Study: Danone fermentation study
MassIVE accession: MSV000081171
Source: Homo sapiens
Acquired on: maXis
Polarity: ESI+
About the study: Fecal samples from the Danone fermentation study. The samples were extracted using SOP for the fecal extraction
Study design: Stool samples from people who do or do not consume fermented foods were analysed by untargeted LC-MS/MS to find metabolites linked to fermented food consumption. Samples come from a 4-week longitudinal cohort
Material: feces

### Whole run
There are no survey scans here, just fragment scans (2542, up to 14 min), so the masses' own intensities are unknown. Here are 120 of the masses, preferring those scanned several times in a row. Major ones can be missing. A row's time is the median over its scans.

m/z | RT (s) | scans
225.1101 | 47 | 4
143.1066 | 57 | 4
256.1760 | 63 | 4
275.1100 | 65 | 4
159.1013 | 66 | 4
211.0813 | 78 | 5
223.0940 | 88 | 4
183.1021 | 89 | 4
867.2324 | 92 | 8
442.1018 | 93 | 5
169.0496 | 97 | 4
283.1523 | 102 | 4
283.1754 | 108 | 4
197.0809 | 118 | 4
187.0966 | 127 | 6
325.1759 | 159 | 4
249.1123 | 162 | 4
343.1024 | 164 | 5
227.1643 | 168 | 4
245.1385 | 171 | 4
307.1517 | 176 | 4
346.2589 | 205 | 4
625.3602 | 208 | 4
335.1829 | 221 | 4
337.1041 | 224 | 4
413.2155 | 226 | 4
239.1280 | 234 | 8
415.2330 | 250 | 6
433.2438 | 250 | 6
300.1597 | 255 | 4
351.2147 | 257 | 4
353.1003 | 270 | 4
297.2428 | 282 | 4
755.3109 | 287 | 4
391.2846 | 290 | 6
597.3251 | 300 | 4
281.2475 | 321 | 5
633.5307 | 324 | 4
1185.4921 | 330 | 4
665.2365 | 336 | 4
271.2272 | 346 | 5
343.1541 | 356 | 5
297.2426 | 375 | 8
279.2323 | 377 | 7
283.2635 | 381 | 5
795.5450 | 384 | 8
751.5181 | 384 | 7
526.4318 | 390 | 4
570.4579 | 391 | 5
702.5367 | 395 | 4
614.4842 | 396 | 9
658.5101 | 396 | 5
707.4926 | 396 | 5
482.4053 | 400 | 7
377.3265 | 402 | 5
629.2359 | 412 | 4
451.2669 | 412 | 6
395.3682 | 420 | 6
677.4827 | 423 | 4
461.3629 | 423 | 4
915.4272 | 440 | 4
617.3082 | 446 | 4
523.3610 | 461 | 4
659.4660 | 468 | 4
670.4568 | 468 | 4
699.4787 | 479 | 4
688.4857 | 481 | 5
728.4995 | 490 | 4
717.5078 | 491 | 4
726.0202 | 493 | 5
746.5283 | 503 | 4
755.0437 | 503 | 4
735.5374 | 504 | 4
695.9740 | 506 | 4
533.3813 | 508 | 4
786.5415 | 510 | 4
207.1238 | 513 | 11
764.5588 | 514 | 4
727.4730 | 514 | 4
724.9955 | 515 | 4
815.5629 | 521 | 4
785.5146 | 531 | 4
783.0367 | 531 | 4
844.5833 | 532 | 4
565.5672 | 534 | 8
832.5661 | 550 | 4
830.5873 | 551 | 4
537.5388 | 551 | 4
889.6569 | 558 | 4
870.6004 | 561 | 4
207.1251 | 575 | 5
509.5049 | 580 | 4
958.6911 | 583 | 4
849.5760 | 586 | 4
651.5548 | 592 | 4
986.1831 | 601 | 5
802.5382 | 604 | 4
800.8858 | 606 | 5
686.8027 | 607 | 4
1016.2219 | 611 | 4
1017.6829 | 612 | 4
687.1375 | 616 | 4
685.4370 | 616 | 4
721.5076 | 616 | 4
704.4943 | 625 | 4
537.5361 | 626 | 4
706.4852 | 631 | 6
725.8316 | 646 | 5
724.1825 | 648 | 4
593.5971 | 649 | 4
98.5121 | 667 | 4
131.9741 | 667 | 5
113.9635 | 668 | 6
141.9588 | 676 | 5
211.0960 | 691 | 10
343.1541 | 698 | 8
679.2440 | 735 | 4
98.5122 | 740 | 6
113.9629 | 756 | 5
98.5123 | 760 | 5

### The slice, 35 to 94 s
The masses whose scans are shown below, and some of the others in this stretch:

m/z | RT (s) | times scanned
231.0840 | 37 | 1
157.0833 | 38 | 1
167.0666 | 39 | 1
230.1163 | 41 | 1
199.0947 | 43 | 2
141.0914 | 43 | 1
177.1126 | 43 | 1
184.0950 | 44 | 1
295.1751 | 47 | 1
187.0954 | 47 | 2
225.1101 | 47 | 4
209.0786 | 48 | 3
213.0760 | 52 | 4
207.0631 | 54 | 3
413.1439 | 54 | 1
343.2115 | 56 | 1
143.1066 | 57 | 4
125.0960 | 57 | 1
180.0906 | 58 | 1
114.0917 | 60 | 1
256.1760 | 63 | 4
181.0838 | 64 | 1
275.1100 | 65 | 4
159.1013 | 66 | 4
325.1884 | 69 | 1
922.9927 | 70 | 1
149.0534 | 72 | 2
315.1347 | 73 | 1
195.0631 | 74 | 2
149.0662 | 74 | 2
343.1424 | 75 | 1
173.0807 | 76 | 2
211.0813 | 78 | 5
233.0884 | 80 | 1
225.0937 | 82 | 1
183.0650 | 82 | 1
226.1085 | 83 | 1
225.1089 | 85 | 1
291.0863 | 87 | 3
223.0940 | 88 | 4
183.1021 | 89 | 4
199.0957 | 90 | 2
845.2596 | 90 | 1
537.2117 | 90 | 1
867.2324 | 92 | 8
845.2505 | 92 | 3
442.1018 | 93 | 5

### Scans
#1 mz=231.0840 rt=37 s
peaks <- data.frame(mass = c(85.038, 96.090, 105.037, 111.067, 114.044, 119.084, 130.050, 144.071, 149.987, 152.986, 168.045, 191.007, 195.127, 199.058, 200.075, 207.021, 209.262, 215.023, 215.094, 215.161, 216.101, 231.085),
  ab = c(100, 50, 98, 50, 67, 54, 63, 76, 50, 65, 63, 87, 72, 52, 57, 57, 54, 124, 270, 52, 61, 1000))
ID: Losses from the precursor: CH4O to 199.058.

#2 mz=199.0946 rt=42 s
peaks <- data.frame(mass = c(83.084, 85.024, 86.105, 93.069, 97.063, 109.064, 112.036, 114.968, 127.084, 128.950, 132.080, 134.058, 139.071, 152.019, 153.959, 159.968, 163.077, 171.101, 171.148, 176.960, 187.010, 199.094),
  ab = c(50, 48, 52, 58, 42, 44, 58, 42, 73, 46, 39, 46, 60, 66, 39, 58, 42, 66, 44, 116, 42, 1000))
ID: Best ion formula, uncertain: C8H16NaO4+. This ion alone may not settle the call.

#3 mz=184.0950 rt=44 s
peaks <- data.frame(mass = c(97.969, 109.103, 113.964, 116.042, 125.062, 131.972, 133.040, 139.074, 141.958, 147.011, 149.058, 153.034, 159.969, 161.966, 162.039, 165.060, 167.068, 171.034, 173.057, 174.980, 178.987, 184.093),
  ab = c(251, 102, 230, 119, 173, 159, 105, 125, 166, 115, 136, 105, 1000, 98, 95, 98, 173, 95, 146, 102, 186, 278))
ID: Losses from the precursor: NH3 to 167.068, H2O + NH3 to 149.058, CH3NO to 139.074.

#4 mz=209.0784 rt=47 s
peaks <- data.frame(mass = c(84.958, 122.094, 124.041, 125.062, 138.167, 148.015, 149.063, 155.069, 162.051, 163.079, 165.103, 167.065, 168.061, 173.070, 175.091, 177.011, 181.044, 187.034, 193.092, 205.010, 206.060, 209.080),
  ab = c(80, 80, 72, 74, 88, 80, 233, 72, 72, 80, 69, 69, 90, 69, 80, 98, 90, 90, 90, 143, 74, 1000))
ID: Losses from the precursor: H2S to 175.091.

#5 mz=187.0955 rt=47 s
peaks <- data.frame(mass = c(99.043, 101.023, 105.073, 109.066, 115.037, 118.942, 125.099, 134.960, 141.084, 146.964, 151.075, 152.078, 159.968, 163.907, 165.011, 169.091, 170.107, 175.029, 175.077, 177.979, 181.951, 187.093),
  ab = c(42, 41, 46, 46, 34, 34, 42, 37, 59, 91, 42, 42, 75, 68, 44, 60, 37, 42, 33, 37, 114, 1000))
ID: Losses from the precursor: 2 H2O to 151.075. By mass alone: 101.023 C4H5O3+.

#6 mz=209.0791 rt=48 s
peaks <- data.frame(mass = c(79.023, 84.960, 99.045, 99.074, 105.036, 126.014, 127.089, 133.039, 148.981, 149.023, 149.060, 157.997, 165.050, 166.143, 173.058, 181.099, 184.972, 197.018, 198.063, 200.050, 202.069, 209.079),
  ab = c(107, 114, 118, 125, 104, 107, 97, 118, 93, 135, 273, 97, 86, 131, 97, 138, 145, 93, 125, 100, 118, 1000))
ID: Best ion formula, uncertain: C9H14NaO4+. A better scan would help confirm this. Much of the strong signal is not assigned to this ion.

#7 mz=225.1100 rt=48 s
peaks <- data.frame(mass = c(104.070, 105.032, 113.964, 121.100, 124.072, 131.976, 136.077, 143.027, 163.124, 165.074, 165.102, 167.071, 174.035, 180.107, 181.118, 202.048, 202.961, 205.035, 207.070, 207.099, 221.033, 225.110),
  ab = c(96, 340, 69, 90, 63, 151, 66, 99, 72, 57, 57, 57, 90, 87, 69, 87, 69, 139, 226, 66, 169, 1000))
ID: Losses from the precursor: H2O to 207.099. By mass alone: 104.070 C4H10NO2+.

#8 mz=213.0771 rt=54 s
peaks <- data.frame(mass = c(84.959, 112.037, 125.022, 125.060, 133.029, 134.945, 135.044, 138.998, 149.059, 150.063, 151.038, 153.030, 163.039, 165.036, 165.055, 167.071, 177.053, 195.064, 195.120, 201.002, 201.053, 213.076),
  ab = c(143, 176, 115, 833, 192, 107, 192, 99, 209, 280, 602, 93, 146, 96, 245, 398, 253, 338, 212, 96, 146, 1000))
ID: Losses from the precursor: CH2O2 to 167.071. By mass alone: 167.071 C9H11O3+, 125.060 C7H9O2+.

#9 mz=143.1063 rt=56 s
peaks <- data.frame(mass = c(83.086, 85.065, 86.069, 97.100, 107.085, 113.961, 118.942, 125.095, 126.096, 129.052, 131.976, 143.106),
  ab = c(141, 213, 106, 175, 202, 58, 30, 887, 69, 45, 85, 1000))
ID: Ion formula C8H15O2+; adduct and structure open. A better scan would help confirm this.

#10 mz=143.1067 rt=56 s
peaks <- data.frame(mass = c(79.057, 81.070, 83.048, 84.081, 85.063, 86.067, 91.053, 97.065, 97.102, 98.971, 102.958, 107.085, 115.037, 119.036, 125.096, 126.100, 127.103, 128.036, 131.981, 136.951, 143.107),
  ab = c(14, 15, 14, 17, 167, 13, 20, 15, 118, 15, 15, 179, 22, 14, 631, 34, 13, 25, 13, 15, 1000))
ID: Likely formula C8H14O2 ([M+H]+, ion C8H15O2+). A better scan would help confirm this. Confidence 0.92.
Fragment ions: 107.085 C8H11+ | 125.096 C8H13O+ | 143.107 C8H15O2+ (precursor)
Ranked candidates for C8H14O2 [M+H]+: 0.09 gamma-Octanolactone, CCCCC1CCC(=O)O1 | 0.04 3,6-Octanedione, CCC(=O)CCC(=O)CC | 0.03 6-methylheptane-2,5-dione, CC(=O)CCC(=O)C(C)C | 0.03 3-methylheptane-2,6-dione, CC(=O)CCC(C)C(C)=O | 0.03 2,5-Octanedione, CCCC(=O)CCC(C)=O | 0.78 other

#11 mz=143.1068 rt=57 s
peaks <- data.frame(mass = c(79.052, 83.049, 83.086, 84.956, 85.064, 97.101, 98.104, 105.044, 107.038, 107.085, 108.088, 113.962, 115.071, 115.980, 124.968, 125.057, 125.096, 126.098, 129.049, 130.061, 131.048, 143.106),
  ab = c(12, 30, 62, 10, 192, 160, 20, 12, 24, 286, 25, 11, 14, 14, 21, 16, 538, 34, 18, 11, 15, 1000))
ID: Likely formula C8H14O2 ([M+H]+, ion C8H15O2+). A better scan would help confirm this. Confidence 0.92.
Fragment ions: 83.049 C5H7O+ | 83.086 C6H11+ | 85.064 C5H9O+ | 97.101 C7H13+ | 107.085 C8H11+ | 125.096 C8H13O+ | 143.106 C8H15O2+ (precursor)
Ranked candidates for C8H14O2 [M+H]+: 0.09 gamma-Octanolactone, CCCCC1CCC(=O)O1 | 0.04 3,6-Octanedione, CCC(=O)CCC(=O)CC | 0.03 6-methylheptane-2,5-dione, CC(=O)CCC(=O)C(C)C | 0.03 3-methylheptane-2,6-dione, CC(=O)CCC(C)C(C)=O | 0.03 2,5-Octanedione, CCCC(=O)CCC(C)=O | 0.78 other

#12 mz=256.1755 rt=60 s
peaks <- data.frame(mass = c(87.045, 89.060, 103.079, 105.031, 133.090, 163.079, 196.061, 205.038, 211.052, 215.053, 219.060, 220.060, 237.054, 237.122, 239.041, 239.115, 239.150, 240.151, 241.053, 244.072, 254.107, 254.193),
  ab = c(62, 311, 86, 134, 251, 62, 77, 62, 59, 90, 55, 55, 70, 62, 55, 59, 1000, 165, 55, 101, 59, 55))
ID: Best ion formula, uncertain: C10H26NO6+. This ion alone may not settle the call.

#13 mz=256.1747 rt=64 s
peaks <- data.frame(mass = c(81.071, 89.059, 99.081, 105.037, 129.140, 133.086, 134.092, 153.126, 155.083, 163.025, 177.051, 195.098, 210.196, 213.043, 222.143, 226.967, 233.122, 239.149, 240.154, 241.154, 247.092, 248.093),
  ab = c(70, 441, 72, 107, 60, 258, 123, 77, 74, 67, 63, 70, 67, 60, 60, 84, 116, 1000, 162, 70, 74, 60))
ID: Losses from the precursor: NH3 to 239.149. By mass alone: 99.081 C6H11O+.

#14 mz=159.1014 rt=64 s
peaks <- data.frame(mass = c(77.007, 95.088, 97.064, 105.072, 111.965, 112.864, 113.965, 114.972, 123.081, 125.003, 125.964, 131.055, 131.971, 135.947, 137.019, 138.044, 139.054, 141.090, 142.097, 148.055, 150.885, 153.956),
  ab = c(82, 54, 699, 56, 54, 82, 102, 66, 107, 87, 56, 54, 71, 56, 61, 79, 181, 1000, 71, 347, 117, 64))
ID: Ion formula C8H15O3+; adduct and structure open. Confidence 0.94.
Fragment ions: 97.064 C6H9O+ | 123.081 C8H11O+ | 141.090 C8H13O2+

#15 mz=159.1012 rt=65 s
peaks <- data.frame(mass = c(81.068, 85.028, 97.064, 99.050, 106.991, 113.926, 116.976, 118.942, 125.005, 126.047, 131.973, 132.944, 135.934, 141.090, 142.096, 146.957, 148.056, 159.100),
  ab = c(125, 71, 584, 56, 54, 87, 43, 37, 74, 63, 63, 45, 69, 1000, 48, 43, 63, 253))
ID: Likely formula C8H14O3 ([M+H]+, ion C8H15O3+). A better scan would help confirm this. Confidence 0.91.
Fragment ions: 85.028 C4H5O2+ | 97.064 C6H9O+ | 141.090 C8H13O2+ | 159.100 C8H15O3+ (precursor)

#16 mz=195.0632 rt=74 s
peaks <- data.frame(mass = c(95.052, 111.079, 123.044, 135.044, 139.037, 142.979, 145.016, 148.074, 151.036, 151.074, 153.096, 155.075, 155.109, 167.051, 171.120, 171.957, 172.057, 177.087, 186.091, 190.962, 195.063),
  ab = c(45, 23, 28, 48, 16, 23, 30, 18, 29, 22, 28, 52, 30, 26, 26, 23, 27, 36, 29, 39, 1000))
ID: Best ion formula, uncertain: C8H12NaO4+. A better scan would help confirm this.

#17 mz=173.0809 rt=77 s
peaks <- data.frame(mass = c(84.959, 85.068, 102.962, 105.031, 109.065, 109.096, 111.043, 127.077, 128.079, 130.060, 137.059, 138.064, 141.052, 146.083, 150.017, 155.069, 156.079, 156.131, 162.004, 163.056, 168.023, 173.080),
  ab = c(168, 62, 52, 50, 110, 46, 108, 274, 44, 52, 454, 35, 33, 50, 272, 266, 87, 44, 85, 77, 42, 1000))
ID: Likely formula C8H12O4 ([M+H]+, ion C8H13O4+).

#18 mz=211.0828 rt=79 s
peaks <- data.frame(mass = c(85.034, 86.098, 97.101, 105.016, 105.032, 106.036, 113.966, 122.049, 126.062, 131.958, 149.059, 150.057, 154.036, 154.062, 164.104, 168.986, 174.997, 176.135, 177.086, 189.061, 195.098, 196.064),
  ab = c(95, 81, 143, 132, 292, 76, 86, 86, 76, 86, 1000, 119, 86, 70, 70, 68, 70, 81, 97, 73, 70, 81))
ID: Best ion formula, uncertain: C8H11N4O3+. The call may need more than this one scan. Confidence 0.76.
Fragment ions: 105.032 C5H3N3+• | 149.059 C7H7N3O+• | 154.062 C6H8N3O2+
Ranked candidates for C8H10N4O3 [M+H]+: 0.30 1,3,7-trimethyluric acid, Cn1c(=O)c2c(nc(O)n2C)n(C)c1=O | 0.09 1,7,9-trimethyl-3H-purine-2,6,8-trione, Cn1c(=O)[nH]c2c(c1=O)n(C)c(=O)n2C | 0.07 1,3,9-trimethyluric acid, Cn1c(=O)c2[nH]c(=O)n(C)c2n(C)c1=O | 0.54 other

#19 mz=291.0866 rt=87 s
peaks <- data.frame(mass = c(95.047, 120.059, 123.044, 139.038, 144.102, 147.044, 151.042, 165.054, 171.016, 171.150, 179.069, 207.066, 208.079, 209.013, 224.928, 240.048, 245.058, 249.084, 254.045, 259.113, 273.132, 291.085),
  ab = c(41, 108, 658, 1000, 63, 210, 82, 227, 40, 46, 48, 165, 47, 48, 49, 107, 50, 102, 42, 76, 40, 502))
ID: Ion formula C15H15O6+; adduct and structure open. A better scan would help confirm this.

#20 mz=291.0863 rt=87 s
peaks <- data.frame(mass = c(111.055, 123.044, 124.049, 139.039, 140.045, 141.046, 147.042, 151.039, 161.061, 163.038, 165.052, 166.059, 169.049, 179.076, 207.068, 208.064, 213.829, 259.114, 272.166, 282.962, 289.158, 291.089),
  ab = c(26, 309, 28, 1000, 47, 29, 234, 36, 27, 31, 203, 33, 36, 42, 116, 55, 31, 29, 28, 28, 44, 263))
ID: Tentatively epicatechin, Oc1cc(O)c2c(c1)OC(c1ccc(O)c(O)c1)C(O)C2 or a related isomer (C15H14O6, [M+H]+). A better scan would help confirm this. Confidence 0.51.
Fragment ions: 123.044 C7H7O2+ | 139.039 C7H7O3+ | 291.089 C15H15O6+ (precursor)
Ranked candidates for C15H14O6 [M+H]+: 0.31 epicatechin, Oc1cc(O)c2c(c1)OC(c1ccc(O)c(O)c1)C(O)C2 | 0.05 2-(2,3-dihydroxyphenyl)-3,4-dihydro-2H-chromene-3,5,7-triol, Oc1cc(O)c2c(c1)OC(c1cccc(O)c1O)C(O)C2 | 0.64 other

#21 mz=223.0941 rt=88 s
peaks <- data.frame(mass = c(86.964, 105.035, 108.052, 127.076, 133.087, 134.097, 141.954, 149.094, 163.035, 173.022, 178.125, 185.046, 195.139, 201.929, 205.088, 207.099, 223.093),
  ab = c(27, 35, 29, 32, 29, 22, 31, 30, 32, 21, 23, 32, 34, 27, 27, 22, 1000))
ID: Best ion formula, uncertain: C10H16NaO4+. A better scan would help confirm this.

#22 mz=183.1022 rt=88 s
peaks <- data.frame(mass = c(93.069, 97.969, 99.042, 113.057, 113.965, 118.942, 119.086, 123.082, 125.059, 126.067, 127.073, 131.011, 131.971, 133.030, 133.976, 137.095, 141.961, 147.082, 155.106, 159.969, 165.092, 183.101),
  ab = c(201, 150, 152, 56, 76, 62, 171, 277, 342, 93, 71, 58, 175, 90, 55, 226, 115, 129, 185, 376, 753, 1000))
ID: Ion formula C10H15O3+; adduct and structure open. A better scan would help confirm this.

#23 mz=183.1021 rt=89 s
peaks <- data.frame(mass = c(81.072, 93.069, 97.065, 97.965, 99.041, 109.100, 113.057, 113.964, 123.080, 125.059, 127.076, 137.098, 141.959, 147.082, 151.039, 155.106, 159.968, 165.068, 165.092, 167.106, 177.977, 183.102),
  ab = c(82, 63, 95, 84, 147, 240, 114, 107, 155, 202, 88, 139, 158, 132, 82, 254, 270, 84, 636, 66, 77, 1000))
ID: Likely formula C10H14O3 ([M+H]+, ion C10H15O3+). A better scan would help confirm this. Confidence 0.84.
Fragment ions: 97.065 C6H9O+ | 109.100 C8H13+ | 123.080 C8H11O+ | 125.059 C7H9O2+ | 127.076 C7H11O2+ | 155.106 C9H15O2+ | 165.092 C10H13O2+ | 183.102 C10H15O3+ (precursor)

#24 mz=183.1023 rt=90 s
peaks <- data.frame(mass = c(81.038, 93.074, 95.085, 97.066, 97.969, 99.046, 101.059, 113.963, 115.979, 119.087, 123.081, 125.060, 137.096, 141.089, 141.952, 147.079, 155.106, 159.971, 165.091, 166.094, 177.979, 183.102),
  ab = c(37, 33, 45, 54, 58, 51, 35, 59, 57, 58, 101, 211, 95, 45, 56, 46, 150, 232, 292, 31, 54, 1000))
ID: Likely formula C10H14O3 ([M+H]+, ion C10H15O3+). Confidence 0.81.
Fragment ions: 95.085 C7H11+ | 101.059 C5H9O2+ | 123.081 C8H11O+ | 125.060 C7H9O2+ | 137.096 C9H13O+ | 155.106 C9H15O2+ | 165.091 C10H13O2+ | 183.102 C10H15O3+ (precursor)

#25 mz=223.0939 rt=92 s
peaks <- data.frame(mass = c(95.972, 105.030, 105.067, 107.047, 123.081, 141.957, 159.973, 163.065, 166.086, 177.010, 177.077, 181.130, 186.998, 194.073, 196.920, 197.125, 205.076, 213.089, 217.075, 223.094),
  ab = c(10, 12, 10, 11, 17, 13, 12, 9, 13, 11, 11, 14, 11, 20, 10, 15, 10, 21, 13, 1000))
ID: Best ion formula, uncertain: C10H16NaO4+. A better scan would help confirm this.

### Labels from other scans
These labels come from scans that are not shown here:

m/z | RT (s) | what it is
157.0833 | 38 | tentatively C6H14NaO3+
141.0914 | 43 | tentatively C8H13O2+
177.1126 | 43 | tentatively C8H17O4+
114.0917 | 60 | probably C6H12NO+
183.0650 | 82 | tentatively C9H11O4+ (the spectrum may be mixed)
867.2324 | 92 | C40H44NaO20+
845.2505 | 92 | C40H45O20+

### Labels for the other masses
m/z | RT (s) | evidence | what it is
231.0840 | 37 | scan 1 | unknown
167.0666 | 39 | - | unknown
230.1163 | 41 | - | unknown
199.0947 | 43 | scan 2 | tentatively C8H16NaO4+
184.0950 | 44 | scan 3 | unknown
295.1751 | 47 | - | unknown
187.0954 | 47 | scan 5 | unknown
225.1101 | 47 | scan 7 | unknown
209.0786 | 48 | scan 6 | tentatively C9H14NaO4+ (the spectrum may be mixed)
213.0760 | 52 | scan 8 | unknown
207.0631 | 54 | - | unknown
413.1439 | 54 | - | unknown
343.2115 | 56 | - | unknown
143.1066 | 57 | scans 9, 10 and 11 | probably C8H14O2 [M+H]+
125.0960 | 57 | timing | probably [M+H-H2O]+ of the molecule that gives 143.1066 (C8H14O2)
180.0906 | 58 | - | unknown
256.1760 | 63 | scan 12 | tentatively C10H26NO6+
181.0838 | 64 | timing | probably [M+Na]+ of the molecule that gives 159.1013 (C8H14O3)
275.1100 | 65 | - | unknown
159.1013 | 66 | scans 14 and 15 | probably C8H14O3 [M+H]+
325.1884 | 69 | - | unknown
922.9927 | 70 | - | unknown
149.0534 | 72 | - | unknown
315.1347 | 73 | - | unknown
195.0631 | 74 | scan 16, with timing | probably [M+Na]+ of the molecule that gives 173.0807 (C8H12O4)
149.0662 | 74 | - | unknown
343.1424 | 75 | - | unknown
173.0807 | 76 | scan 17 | probably C8H12O4 [M+H]+
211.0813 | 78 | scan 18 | tentatively C8H11N4O3+
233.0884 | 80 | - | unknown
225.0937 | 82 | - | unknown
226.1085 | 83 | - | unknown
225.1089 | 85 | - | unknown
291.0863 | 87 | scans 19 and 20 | tentatively epicatechin or an isomer, C15H14O6 [M+H]+
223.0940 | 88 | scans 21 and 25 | tentatively C10H16NaO4+
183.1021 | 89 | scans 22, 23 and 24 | probably C10H14O3 [M+H]+
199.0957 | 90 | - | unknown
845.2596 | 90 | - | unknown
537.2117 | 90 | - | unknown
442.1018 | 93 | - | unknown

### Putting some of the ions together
- At 57 s, 2 masses probably come from one molecule, C8H14O2: 143.1066 [M+H]+ and 125.0960 [M+H-H2O]+.
- At 66 s, 2 masses probably come from one molecule, C8H14O3: 159.1013 [M+H]+ and 181.0838 [M+Na]+.
- At 76 s, 2 masses probably come from one molecule, C8H12O4: 173.0807 [M+H]+ and 195.0631 [M+Na]+.